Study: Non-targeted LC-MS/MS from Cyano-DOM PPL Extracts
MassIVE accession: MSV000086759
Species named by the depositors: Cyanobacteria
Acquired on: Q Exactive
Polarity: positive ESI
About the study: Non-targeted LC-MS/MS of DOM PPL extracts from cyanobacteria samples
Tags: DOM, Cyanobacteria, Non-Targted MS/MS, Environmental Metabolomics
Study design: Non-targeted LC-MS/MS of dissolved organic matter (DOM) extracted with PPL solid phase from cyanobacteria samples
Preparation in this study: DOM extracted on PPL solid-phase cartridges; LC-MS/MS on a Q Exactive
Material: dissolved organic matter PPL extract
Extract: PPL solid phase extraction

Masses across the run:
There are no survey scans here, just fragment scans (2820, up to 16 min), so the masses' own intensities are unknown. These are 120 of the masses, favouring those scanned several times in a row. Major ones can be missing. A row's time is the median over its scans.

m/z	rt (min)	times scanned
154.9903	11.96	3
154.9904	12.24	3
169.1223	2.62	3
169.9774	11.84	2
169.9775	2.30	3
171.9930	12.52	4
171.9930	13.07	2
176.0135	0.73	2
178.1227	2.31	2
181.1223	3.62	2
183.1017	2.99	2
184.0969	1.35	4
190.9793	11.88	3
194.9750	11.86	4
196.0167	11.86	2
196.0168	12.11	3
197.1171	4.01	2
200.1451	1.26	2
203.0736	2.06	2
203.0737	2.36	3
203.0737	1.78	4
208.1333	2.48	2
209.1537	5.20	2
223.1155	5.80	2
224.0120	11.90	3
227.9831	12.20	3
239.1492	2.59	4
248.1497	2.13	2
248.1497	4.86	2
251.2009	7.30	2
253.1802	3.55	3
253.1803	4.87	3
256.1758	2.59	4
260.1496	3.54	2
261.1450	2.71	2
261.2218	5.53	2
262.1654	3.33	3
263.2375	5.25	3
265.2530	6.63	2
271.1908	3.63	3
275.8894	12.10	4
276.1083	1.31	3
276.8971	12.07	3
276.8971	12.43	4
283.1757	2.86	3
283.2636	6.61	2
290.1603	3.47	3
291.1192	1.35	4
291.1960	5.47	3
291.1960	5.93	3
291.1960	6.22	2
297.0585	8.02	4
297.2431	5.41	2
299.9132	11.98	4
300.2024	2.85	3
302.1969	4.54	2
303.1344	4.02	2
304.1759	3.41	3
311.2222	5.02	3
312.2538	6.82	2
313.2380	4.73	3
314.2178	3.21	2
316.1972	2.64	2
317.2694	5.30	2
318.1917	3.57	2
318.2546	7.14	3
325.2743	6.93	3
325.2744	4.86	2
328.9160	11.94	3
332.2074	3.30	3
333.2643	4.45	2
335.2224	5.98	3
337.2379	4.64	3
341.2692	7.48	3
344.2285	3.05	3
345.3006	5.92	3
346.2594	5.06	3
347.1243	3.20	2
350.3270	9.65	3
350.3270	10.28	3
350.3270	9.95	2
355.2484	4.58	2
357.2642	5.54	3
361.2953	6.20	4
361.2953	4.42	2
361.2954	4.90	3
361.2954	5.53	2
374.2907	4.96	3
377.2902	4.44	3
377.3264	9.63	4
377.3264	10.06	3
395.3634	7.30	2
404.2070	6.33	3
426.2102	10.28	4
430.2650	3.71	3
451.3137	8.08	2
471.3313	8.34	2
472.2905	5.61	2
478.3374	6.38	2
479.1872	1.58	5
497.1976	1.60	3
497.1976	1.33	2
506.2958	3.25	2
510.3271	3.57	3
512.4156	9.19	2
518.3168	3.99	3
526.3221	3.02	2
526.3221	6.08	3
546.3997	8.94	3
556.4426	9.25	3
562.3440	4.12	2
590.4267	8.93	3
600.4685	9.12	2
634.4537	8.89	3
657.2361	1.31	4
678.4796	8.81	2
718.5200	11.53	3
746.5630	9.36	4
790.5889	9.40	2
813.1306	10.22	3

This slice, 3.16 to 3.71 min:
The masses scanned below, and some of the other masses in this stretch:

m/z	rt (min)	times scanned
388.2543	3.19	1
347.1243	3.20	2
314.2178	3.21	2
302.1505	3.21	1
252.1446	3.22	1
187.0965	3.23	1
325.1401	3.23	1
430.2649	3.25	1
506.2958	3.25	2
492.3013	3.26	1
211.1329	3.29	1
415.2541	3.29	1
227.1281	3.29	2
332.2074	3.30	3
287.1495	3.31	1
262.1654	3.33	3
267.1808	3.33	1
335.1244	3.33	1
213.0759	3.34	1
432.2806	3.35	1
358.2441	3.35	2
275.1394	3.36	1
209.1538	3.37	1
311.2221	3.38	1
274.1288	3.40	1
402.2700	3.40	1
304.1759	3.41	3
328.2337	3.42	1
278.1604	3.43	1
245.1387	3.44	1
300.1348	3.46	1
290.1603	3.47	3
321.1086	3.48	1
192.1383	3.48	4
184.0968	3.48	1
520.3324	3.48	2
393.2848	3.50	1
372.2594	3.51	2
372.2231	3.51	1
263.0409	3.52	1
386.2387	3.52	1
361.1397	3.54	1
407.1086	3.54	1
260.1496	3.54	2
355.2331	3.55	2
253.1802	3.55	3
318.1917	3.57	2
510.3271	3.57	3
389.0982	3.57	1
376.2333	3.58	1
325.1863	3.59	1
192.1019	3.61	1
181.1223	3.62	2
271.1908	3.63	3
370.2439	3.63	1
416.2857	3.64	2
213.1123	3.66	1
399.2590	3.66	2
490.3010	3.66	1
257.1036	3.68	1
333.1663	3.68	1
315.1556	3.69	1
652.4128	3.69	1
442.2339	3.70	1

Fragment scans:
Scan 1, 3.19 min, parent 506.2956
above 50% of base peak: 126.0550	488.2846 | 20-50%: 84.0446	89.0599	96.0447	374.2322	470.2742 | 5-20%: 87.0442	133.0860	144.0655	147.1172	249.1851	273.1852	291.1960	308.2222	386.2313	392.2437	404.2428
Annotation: Precursor loses H2O to 488.2846, 2 H2O to 470.2742. Candidate ion formulas, none certain: C24H44NO10+ 0.81. Assuming C24H44NO10+: peaks explained: 488.2846 C24H42NO9+, 470.2742 C24H40NO8+, 404.2428 C23H34NO5+, 392.2437 C22H34NO5+, 374.2322 C22H32NO4+, 308.2222 C18H30NO3+, 273.1852 C18H25O2+, 249.1851 C16H25O2+, 147.1172 C11H15+, 144.0655 C6H10NO3+, 133.0860 C6H13O3+, 126.0550 C6H8NO2+, 96.0447 C5H6NO+, 89.0599 C4H9O2+, 87.0442 C4H7O2+, 84.0446 C4H6NO+. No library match.

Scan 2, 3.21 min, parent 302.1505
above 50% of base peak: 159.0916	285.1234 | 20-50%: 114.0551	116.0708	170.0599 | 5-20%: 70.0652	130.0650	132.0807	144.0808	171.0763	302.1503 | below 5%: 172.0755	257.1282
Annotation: Level 3: C16H19N3O3 | [M+H]+ | trp-pro or isomer | NC(Cc1c[nH]c2ccccc12)C(=O)N1CCCC1C(=O)O. Belongs to Carboxylic acids and derivatives.
Fragment ions:
  132.0807 C9H10N+
  144.0808 C10H10N+
  159.0916 C10H11N2+
  170.0599 C11H8NO+
  257.1282 C15H17N2O2+ loss of CH3NO
  285.1234 C16H17N2O3+ loss of NH3
  302.1503 precursor

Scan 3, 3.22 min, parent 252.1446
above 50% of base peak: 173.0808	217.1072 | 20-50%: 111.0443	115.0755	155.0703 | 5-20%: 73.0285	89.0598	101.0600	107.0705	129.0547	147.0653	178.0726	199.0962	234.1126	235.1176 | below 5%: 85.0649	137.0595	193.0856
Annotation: Tentatively 6-[2-(2-hydroxyethoxy)ethoxy]-6-oxohexanoic acid, O=C(O)CCCCC(=O)OCCOCCO or a related isomer (C10H18O6, [M+NH4]+).
Fragment ions:
  73.0285 C3H5O2+
  85.0649 C5H9O+
  89.0598 C4H9O2+
  101.0600 C5H9O2+
  107.0705 C4H11O3+
  111.0443 C6H7O2+
  115.0755 C6H11O2+
  129.0547 C6H9O3+
  137.0595 C8H9O2+
  147.0653 C6H11O4+
  155.0703 C8H11O3+
  173.0808 C8H13O4+
  199.0962 C10H15O4+ loss of 2 H2O + NH3
  217.1072 C10H17O5+ loss of H2O + NH3
  235.1176 C10H19O6+ loss of NH3
Structure candidates for C10H18O6 [M+NH4]+, most likely first:
  6-[2-(2-hydroxyethoxy)ethoxy]-6-oxohexanoic acid, O=C(O)CCCCC(=O)OCCOCCO (0.27)
  bis(2-hydroxyethyl) hexanedioate, O=C(CCCCC(=O)OCCO)OCCO (0.14)
  not listed (0.59)

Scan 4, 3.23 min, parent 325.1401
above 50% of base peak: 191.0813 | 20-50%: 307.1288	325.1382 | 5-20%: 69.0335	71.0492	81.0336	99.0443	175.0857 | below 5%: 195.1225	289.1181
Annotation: Likely Quinoxalinedione + 2Methyl +, Cc1cc2[nH]c(=O)c(=O)n(CC(O)C(O)C(O)CO)c2cc1C (C15H20N2O6, [M+H]+). Class: Diazanaphthalenes.
Fragment ions:
  69.0335 C4H5O+
  71.0492 C4H7O+
  81.0336 C5H5O+
  99.0443 C5H7O2+
  191.0813 C10H11N2O2+
  307.1288 C15H19N2O5+ loss of H2O
  325.1382 precursor
Structure candidates for C15H20N2O6 [M+H]+, most likely first:
  Quinoxalinedione + 2Methyl +, Cc1cc2[nH]c(=O)c(=O)n(CC(O)C(O)C(O)CO)c2cc1C (0.84)
  not listed (0.16)

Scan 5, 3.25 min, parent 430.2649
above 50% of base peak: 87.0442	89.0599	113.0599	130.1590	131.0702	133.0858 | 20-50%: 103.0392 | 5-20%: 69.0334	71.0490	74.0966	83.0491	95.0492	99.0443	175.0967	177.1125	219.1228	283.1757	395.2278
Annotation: Candidate ion formulas, none certain: C18H40NO10+ 0.67. Assuming C18H40NO10+: peaks explained: 395.2278 C18H35O9+, 283.1757 C12H27O7+, 219.1228 C10H19O5+, 177.1125 C8H17O4+, 175.0967 C8H15O4+, 133.0858 C6H13O3+, 131.0702 C6H11O3+, 113.0599 C6H9O2+, 103.0392 C4H7O3+, 99.0443 C5H7O2+, 95.0492 C6H7O+, 89.0599 C4H9O2+, 87.0442 C4H7O2+, 83.0491 C5H7O+, 71.0490 C4H7O+, 69.0334 C4H5O+. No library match.

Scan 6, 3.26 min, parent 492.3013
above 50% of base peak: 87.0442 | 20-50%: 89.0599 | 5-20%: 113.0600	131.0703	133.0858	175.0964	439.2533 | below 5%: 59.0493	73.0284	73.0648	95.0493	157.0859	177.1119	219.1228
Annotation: Tentatively OCCOCCOCCOCCOCCOOCCOCCOCCOCCOCCO or a related isomer (C20H42O12, [M+NH4]+). Class: Organooxygen compounds.
Fragment ions:
  73.0284 C3H5O2+
  87.0442 C4H7O2+
  89.0599 C4H9O2+
  95.0493 C6H7O+
  113.0600 C6H9O2+
  131.0703 C6H11O3+
  133.0858 C6H13O3+
  157.0859 C8H13O3+
  175.0964 C8H15O4+
  177.1119 C8H17O4+
  219.1228 C10H19O5+
  439.2533 C20H39O10+ loss of 2 H2O + NH3
Structure candidates for C20H42O12 [M+NH4]+, most likely first:
  OCCOCCOCCOCCOCCOOCCOCCOCCOCCOCCO (0.20)
  not listed (0.80)

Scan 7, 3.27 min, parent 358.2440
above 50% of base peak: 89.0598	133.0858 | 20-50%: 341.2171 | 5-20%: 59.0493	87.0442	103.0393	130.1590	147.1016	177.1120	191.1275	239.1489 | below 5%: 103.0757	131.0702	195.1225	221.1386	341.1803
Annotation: Likely formula C15H32O8 ([M+NH4]+, ion C15H36NO8+). Class: Organooxygen compounds.
Fragment ions:
  59.0493 C3H7O+
  87.0442 C4H7O2+
  89.0598 C4H9O2+
  103.0393 C4H7O3+
  133.0858 C6H13O3+
  147.1016 C7H15O3+
  177.1120 C8H17O4+
  191.1275 C9H19O4+
  195.1225 C8H19O5+
  239.1489 C10H23O6+
  341.2171 C15H33O8+ loss of NH3

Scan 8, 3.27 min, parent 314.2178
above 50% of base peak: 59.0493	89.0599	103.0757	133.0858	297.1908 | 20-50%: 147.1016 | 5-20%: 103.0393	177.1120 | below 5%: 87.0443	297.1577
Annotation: Likely hexaethylene glycol monomethyl ether, COCCOCCOCCOCCOCCOCCO (C13H28O7, [M+NH4]+). Class: Organooxygen compounds.
Fragment ions:
  59.0493 C3H7O+
  89.0599 C4H9O2+
  103.0393 C4H7O3+
  103.0757 C5H11O2+
  133.0858 C6H13O3+
  147.1016 C7H15O3+
  297.1908 C13H29O7+ loss of NH3
Structure candidates for C13H28O7 [M+NH4]+, most likely first:
  hexaethylene glycol monomethyl ether, COCCOCCOCCOCCOCCOCCO (0.78)
  not listed (0.22)

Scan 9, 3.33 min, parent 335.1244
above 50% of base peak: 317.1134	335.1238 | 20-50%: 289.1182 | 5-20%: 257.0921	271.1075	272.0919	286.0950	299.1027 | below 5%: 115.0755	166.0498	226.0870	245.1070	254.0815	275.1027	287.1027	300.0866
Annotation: Likely formula C16H18N2O6 ([M+H]+, ion C16H19N2O6+).
Fragment ions:
  166.0498 C8H8NO3+
  254.0815 C15H12NO3+
  257.0921 C14H13N2O3+ loss of C2H6O3
  271.1075 C15H15N2O3+ loss of CH2O2 + H2O
  272.0919 C15H14NO4+ loss of CH5NO2
  275.1027 C14H15N2O4+ loss of C2H4O2
  287.1027 C15H15N2O4+ loss of CH4O2
  289.1182 C15H17N2O4+ loss of CH2O2
  299.1027 C16H15N2O4+ loss of 2 H2O
  300.0866 C16H14NO5+ loss of H2O + NH3
  317.1134 C16H17N2O5+ loss of H2O
  335.1238 precursor

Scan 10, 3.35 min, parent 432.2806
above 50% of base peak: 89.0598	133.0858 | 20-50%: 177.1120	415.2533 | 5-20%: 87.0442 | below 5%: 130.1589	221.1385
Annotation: Likely Nonaethylene glycol, OCCOCCOCCOCCOCCOCCOCCOCCOCCO (C18H38O10, [M+NH4]+). Class: Organooxygen compounds.
Fragment ions:
  87.0442 C4H7O2+
  89.0598 C4H9O2+
  133.0858 C6H13O3+
  177.1120 C8H17O4+
  221.1385 C10H21O5+
  415.2533 C18H39O10+ loss of NH3
Structure candidates for C18H38O10 [M+NH4]+, most likely first:
  Nonaethylene glycol, OCCOCCOCCOCCOCCOCCOCCOCCOCCO (0.88)
  not listed (0.12)

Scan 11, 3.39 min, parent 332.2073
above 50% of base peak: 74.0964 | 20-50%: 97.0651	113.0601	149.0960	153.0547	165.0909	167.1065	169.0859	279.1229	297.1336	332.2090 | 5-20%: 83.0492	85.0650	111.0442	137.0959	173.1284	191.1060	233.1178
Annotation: The ion is C16H30NO6+. A better scan would help confirm this.
Fragment ions:
  83.0492 C5H7O+
  85.0650 C5H9O+
  97.0651 C6H9O+
  111.0442 C6H7O2+
  113.0601 C6H9O2+
  137.0959 C9H13O+
  149.0960 C10H13O+
  153.0547 C8H9O3+
  165.0909 C10H13O2+
  167.1065 C10H15O2+
  169.0859 C9H13O3+
  233.1178 C14H17O3+
  332.2090 precursor

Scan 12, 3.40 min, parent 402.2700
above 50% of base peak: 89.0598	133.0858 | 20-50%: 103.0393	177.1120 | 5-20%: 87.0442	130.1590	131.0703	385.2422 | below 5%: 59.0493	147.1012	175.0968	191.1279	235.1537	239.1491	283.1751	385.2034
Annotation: [M+NH4]+ of C17H36O9; best candidate, uncertain: COCCOCCOCCOCCOCCOCCOCCOCCO.
Fragment ions:
  59.0493 C3H7O+
  87.0442 C4H7O2+
  89.0598 C4H9O2+
  103.0393 C4H7O3+
  131.0703 C6H11O3+
  133.0858 C6H13O3+
  147.1012 C7H15O3+
  175.0968 C8H15O4+
  177.1120 C8H17O4+
  385.2422 C17H37O9+ loss of NH3
Structure candidates for C17H36O9 [M+NH4]+, most likely first:
  COCCOCCOCCOCCOCCOCCOCCOCCO (0.55)
  not listed (0.45)

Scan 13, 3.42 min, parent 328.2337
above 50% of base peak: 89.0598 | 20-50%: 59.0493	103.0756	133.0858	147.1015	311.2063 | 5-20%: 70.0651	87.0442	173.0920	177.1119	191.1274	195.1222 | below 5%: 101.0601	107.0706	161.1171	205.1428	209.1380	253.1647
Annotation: Likely formula C14H30O7 ([M+NH4]+, ion C14H34NO7+). Class: Organooxygen compounds.
Fragment ions:
  59.0493 C3H7O+
  87.0442 C4H7O2+
  89.0598 C4H9O2+
  103.0756 C5H11O2+
  133.0858 C6H13O3+
  147.1015 C7H15O3+
  177.1119 C8H17O4+
  195.1222 C8H19O5+
  209.1380 C9H21O5+
  311.2063 C14H31O7+ loss of NH3
Structure candidates for C14H30O7 [M+NH4]+, most likely first:
  OCCCOCCOCCOCCOCCOCCCO (0.10)
  OCCCOCCCOCCOCCOCCOCCO (in silico) (0.05)
  CC(O)COC(C)COCCOCCOCCOCCO (in silico) (0.04)
  not listed (0.81)

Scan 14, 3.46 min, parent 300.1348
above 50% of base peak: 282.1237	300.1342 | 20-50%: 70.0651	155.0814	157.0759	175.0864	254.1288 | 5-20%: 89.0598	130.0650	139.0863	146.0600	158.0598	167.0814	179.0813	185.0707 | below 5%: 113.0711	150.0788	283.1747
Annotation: Tentatively O=C1C2CC3(O)c4ccccc4NC3N2C(=O)C2CCCN12 or a related isomer (C16H17N3O3, [M+H]+). Class: Indoles and derivatives.
Fragment ions:
  70.0651 C4H8N+
  113.0711 C5H9N2O+
  130.0650 C9H8N+
  139.0863 C7H11N2O+
  146.0600 C9H8NO+
  155.0814 C7H11N2O2+
  157.0759 C10H9N2+
  158.0598 C10H8NO+
  167.0814 C8H11N2O2+
  175.0864 C10H11N2O+
  179.0813 C9H11N2O2+
  185.0707 C11H9N2O+
  254.1288 C15H16N3O+ loss of CH2O2
  282.1237 C16H16N3O2+ loss of H2O
  300.1342 precursor

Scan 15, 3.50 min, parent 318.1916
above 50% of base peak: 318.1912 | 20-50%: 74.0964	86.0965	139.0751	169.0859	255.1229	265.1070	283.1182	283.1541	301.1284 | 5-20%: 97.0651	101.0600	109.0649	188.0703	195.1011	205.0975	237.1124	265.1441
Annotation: The ion is C15H28NO6+. A better scan would help confirm this.
Fragment ions:
  97.0651 C6H9O+
  101.0600 C5H9O2+
  109.0649 C7H9O+
  139.0751 C8H11O2+
  169.0859 C9H13O3+
  237.1124 C13H17O4+
  255.1229 C13H19O5+
  265.1441 C15H21O4+ loss of 2 H2O + NH3
  283.1541 C15H23O5+ loss of H2O + NH3
  318.1912 precursor

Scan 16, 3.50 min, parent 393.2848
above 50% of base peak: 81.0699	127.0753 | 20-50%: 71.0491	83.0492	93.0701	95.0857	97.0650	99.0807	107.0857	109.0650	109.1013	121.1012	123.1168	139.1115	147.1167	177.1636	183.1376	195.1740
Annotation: Candidate ion formulas, none certain: C20H41O7+ 0.80. The first would be C20H40O7 as [M+H]+. Assuming C20H41O7+: peaks explained: 195.1740 C13H23O+, 183.1376 C11H19O2+, 177.1636 C13H21+, 147.1167 C11H15+, 139.1115 C9H15O+, 127.0753 C7H11O2+, 123.1168 C9H15+, 121.1012 C9H13+, 109.1013 C8H13+, 109.0650 C7H9O+, 107.0857 C8H11+, 99.0807 C6H11O+, 97.0650 C6H9O+, 95.0857 C7H11+, 93.0701 C7H9+, 83.0492 C5H7O+, 81.0699 C6H9+, 71.0491 C4H7O+. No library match.

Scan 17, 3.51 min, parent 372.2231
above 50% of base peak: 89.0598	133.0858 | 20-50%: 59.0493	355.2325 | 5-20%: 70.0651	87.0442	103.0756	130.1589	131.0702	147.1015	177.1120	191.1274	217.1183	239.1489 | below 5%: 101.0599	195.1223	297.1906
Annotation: Likely formula C15H30O9 ([M+NH4]+, ion C15H34NO9+). Class: Carboxylic acids and derivatives. A better scan would help confirm this.
Fragment ions:
  59.0493 C3H7O+
  87.0442 C4H7O2+
  89.0598 C4H9O2+
  103.0756 C5H11O2+
  131.0702 C6H11O3+
  133.0858 C6H13O3+
  147.1015 C7H15O3+
  177.1120 C8H17O4+
  191.1274 C9H19O4+
  239.1489 C10H23O6+
Structure candidates for C15H30O9 [M+NH4]+, most likely first:
  O=COCCOCCOCCOCCOCCOCCOCCO (in silico) (0.20)
  O=C(O)CCOCCOCCOCCOCCOCCOCCO (0.05)
  not listed (0.75)

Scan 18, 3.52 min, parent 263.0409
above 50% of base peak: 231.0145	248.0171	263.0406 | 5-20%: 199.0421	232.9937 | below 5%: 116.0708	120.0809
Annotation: Likely formula C10H14O4S2 ([M+H]+, ion C10H15O4S2+).
Fragment ions:
  199.0421 C9H11O3S+ loss of CH4OS
  231.0145 C9H11O3S2+ loss of CH4O
  232.9937 C8H9O4S2+ loss of C2H6
  248.0171 C9H12O4S2+•
  263.0406 precursor

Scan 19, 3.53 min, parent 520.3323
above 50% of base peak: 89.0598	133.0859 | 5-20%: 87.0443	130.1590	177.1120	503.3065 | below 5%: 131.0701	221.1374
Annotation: The ion is C22H50NO12+. Class: Organooxygen compounds.
Fragment ions:
  87.0443 C4H7O2+
  89.0598 C4H9O2+
  131.0701 C6H11O3+
  133.0859 C6H13O3+
  177.1120 C8H17O4+
  503.3065 C22H47O12+ loss of NH3

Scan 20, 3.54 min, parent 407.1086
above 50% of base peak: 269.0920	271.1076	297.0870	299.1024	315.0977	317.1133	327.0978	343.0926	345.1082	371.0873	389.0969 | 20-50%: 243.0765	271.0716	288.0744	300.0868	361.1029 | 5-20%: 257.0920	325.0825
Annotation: Likely formula C18H18N2O9 ([M+H]+, ion C18H19N2O9+).
Fragment ions:
  243.0765 C13H11N2O3+
  257.0920 C14H13N2O3+
  269.0920 C15H13N2O3+
  271.0716 C14H11N2O4+
  271.1076 C15H15N2O3+
  288.0744 C14H12N2O5+•
  297.0870 C16H13N2O4+
  299.1024 C16H15N2O4+
  300.0868 C16H14NO5+
  315.0977 C16H15N2O5+ loss of C2H4O4
  317.1133 C16H17N2O5+ loss of C2H2O4
  325.0825 C17H13N2O5+
  327.0978 C17H15N2O5+ loss of CH4O4
  343.0926 C17H15N2O6+ loss of CH2O2 + H2O
  345.1082 C17H17N2O6+ loss of CH2O3
  361.1029 C17H17N2O7+ loss of CH2O2
  371.0873 C18H15N2O7+ loss of 2 H2O
  389.0969 C18H17N2O8+ loss of H2O

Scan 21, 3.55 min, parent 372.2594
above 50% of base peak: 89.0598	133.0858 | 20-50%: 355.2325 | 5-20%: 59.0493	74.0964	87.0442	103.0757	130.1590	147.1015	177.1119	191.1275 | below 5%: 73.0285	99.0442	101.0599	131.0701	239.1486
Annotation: Likely formula C16H34O8 ([M+NH4]+, ion C16H38NO8+). Class: Organooxygen compounds.
Fragment ions:
  59.0493 C3H7O+
  87.0442 C4H7O2+
  89.0598 C4H9O2+
  99.0442 C5H7O2+
  103.0757 C5H11O2+
  133.0858 C6H13O3+
  147.1015 C7H15O3+
  177.1119 C8H17O4+
  191.1275 C9H19O4+
  355.2325 C16H35O8+ loss of NH3
Structure candidates for C16H34O8 [M+NH4]+, most likely first:
  COCCOCCOCCOCCOCCOCCOCCOC (0.08)
  CC(O)COC(C)COCCOCCOCCOCCOCCO (in silico) (0.06)
  OCCCOCCOCCOCCOCCOCCOCCCO (0.04)
  not listed (0.82)

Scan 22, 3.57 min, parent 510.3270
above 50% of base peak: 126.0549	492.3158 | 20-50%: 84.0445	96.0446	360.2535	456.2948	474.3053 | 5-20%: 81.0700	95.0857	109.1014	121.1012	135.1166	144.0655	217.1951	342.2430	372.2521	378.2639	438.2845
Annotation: Likely formula C24H47NO10 ([M+H]+, ion C24H48NO10+).
Fragment ions:
  81.0700 C6H9+
  84.0445 C4H6NO+
  95.0857 C7H11+
  96.0446 C5H6NO+
  109.1014 C8H13+
  121.1012 C9H13+
  126.0549 C6H8NO2+
  135.1166 C10H15+
  144.0655 C6H10NO3+
  217.1951 C16H25+
  360.2535 C22H34NO3+
  378.2639 C22H36NO4+
  438.2845 C24H40NO6+
  456.2948 C24H42NO7+ loss of 3 H2O
  474.3053 C24H44NO8+ loss of 2 H2O
  492.3158 C24H46NO9+ loss of H2O

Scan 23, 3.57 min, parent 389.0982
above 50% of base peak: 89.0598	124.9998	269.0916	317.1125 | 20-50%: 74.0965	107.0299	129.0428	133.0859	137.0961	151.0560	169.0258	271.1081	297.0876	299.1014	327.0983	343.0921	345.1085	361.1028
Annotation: Comes out with scan 20, and the two masses fit one molecule, C18H18N2O9, as [M+H]+ there and [M+H-H2O]+ here. That would make the ion C18H17N2O8+.
Fragment ions:
  89.0598 C4H9O2+
  269.0916 C15H13N2O3+
  271.1081 C15H15N2O3+
  297.0876 C16H13N2O4+ loss of C2H4O4
  317.1125 C16H17N2O5+ loss of C2O3
  327.0983 C17H15N2O5+ loss of CH2O3
  343.0921 C17H15N2O6+ loss of CH2O2
  345.1085 C17H17N2O6+ loss of CO2
  361.1028 C17H17N2O7+ loss of CO

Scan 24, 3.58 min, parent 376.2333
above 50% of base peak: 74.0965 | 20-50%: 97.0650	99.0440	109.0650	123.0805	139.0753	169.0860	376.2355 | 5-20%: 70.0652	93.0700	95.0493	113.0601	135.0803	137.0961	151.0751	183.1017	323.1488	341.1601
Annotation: Ion formula probably C18H34NO7+.
Fragment ions:
  93.0700 C7H9+
  95.0493 C6H7O+
  97.0650 C6H9O+
  99.0440 C5H7O2+
  109.0650 C7H9O+
  113.0601 C6H9O2+
  123.0805 C8H11O+
  135.0803 C9H11O+
  137.0961 C9H13O+
  139.0753 C8H11O2+
  151.0751 C9H11O2+
  169.0860 C9H13O3+
  183.1017 C10H15O3+
  376.2355 precursor

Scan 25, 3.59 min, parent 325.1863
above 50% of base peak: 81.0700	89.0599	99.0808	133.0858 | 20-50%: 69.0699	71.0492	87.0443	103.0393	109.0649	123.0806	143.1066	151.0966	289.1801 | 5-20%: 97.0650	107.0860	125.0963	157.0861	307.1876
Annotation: Likely formula C14H28O8 ([M+H]+, ion C14H29O8+).
Fragment ions:
  69.0699 C5H9+
  71.0492 C4H7O+
  81.0700 C6H9+
  87.0443 C4H7O2+
  89.0599 C4H9O2+
  97.0650 C6H9O+
  99.0808 C6H11O+
  103.0393 C4H7O3+
  107.0860 C8H11+
  109.0649 C7H9O+
  123.0806 C8H11O+
  125.0963 C8H13O+
  133.0858 C6H13O3+
  143.1066 C8H15O2+
  151.0966 C6H15O4+
  157.0861 C8H13O3+

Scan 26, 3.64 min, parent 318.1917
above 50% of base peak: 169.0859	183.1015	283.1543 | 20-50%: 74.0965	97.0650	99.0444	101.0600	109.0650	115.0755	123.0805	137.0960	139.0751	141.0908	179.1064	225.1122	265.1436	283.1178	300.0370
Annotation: The ion is C15H28NO6+.
Fragment ions:
  97.0650 C6H9O+
  99.0444 C5H7O2+
  101.0600 C5H9O2+
  109.0650 C7H9O+
  115.0755 C6H11O2+
  123.0805 C8H11O+
  137.0960 C9H13O+
  139.0751 C8H11O2+
  141.0908 C8H13O2+
  169.0859 C9H13O3+
  183.1015 C10H15O3+
  225.1122 C12H17O4+
  265.1436 C15H21O4+ loss of 2 H2O + NH3
  283.1543 C15H23O5+ loss of H2O + NH3

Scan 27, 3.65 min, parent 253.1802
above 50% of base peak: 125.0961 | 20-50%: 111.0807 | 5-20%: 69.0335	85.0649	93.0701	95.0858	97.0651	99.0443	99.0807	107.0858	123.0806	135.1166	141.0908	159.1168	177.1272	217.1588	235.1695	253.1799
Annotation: The ion is C15H25O3+.
Fragment ions:
  69.0335 C4H5O+
  85.0649 C5H9O+
  93.0701 C7H9+
  95.0858 C7H11+
  97.0651 C6H9O+
  99.0443 C5H7O2+
  99.0807 C6H11O+
  107.0858 C8H11+
  111.0807 C7H11O+
  123.0806 C8H11O+
  125.0961 C8H13O+
  135.1166 C10H15+
  141.0908 C8H13O2+
  159.1168 C12H15+
  177.1272 C12H17O+ loss of C3H8O2
  217.1588 C15H21O+ loss of 2 H2O
  235.1695 C15H23O2+ loss of H2O
  253.1799 precursor

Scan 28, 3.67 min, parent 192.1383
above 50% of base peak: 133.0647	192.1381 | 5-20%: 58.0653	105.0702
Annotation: The ion is C12H18NO+.
Fragment ions:
  58.0653 C3H8N+
  105.0702 C8H9+ loss of C4H9NO
  133.0647 C9H9O+ loss of C3H9N
  192.1381 precursor

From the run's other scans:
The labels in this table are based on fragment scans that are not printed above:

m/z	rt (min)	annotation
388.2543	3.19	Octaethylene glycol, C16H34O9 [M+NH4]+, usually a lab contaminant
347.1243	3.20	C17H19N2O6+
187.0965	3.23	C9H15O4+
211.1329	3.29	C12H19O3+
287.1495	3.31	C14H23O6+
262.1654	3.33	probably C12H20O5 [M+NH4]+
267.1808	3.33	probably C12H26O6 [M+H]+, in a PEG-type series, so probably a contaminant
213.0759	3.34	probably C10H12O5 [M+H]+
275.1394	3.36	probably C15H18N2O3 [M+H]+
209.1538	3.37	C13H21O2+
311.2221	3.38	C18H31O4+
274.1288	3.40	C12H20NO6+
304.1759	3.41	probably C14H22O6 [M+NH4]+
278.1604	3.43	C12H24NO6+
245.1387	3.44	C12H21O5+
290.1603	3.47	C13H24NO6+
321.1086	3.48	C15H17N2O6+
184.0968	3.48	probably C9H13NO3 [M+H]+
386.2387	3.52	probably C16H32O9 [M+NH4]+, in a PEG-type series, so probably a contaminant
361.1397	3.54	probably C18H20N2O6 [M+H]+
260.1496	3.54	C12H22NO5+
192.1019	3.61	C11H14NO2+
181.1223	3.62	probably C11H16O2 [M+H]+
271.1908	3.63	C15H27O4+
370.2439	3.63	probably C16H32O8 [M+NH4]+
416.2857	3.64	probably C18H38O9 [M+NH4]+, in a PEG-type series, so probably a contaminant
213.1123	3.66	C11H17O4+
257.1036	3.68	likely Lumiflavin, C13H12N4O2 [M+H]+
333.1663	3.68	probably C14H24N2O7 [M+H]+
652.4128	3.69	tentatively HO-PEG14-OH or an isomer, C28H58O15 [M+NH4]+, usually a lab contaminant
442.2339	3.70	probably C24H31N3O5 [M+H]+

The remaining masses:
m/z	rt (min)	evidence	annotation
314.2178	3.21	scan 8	likely hexaethylene glycol monomethyl ether, C13H28O7 [M+NH4]+, usually a lab contaminant
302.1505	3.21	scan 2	tentatively trp-pro or an isomer, C16H19N3O3 [M+H]+
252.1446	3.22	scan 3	tentatively 6-[2-(2-hydroxyethoxy)ethoxy]-6-oxohexanoic acid or an isomer, C10H18O6 [M+NH4]+, usually a lab contaminant
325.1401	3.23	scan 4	likely Quinoxalinedione + 2Methyl +, C15H20N2O6 [M+H]+
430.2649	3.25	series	likely a PEG-type polymer or detergent, in a series 44.026 Da apart in neutral mass
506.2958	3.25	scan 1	unassigned
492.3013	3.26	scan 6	tentatively OCCOCCOCCOCCOCCOOCCOCCOCCOCCOCCO or an isomer, C20H42O12 [M+NH4]+, usually a lab contaminant
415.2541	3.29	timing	probably [M+H]+ of the molecule that gives 432.2806 (likely Nonaethylene glycol), usually a lab contaminant
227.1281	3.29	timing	probably [M+H-H2O]+ of the molecule that gives 262.1654 (C12H20O5)
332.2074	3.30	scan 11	probably C16H30NO6+
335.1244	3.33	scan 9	probably C16H18N2O6 [M+H]+
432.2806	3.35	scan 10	likely Nonaethylene glycol, C18H38O10 [M+NH4]+, usually a lab contaminant
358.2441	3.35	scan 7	probably C15H32O8 [M+NH4]+
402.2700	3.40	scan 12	tentatively COCCOCCOCCOCCOCCOCCOCCOCCO, C17H36O9 [M+NH4]+, usually a lab contaminant
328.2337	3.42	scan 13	probably C14H30O7 [M+NH4]+, in a PEG-type series, so probably a contaminant
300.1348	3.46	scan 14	tentatively O=C1C2CC3(O)c4ccccc4NC3N2C(=O)C2CCCN12 or an isomer, C16H17N3O3 [M+H]+
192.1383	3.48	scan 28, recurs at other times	C12H18NO+ (perhaps background, or a peak's tail)
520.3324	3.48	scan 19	C22H50NO12+, in a PEG-type series, so probably a contaminant
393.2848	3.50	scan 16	unassigned
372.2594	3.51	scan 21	probably C16H34O8 [M+NH4]+, in a PEG-type series, so probably a contaminant
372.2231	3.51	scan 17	probably C15H30O9 [M+NH4]+
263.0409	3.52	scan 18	probably C10H14O4S2 [M+H]+
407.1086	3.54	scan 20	probably C18H18N2O9 [M+H]+
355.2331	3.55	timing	probably [M+H]+ of the molecule that gives 372.2594 (C16H34O8), in a PEG-type series, so probably a contaminant
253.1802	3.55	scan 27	C15H25O3+
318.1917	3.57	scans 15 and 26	probably C15H28NO6+
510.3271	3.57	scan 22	probably C24H47NO10 [M+H]+
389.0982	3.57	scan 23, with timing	probably [M+H-H2O]+ of the molecule that gives 407.1086 (C18H18N2O9)
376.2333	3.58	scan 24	tentatively C18H34NO7+
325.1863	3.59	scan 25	probably C14H28O8 [M+H]+
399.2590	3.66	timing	probably [M+H]+ of the molecule that gives 416.2857 (C18H38O9), in a PEG-type series, so probably a contaminant
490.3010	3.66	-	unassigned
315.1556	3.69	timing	probably [M+H-H2O]+ of the molecule that gives 333.1663 (C14H24N2O7)

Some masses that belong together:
- At 3.33 min, 2 masses probably come from one molecule, C12H20O5: 262.1654 [M+NH4]+ and 227.1281 [M+H-H2O]+.
- At 3.35 min, 2 masses probably come from one molecule, likely Nonaethylene glycol (C18H38O10), usually a lab contaminant: 432.2806 [M+NH4]+ and 415.2541 [M+H]+.
- At 3.51 min, 2 masses probably come from one molecule, C16H34O8, in a PEG-type series, so probably a contaminant: 372.2594 [M+NH4]+ and 355.2331 [M+H]+.
- At 3.54 min, 2 masses probably come from one molecule, C18H18N2O9: 407.1086 [M+H]+ and 389.0982 [M+H-H2O]+.
- At 3.64 min, 2 masses probably come from one molecule, C18H38O9, in a PEG-type series, so probably a contaminant: 416.2857 [M+NH4]+ and 399.2590 [M+H]+.
- At 3.68 min, 2 masses probably come from one molecule, C14H24N2O7: 333.1663 [M+H]+ and 315.1556 [M+H-H2O]+.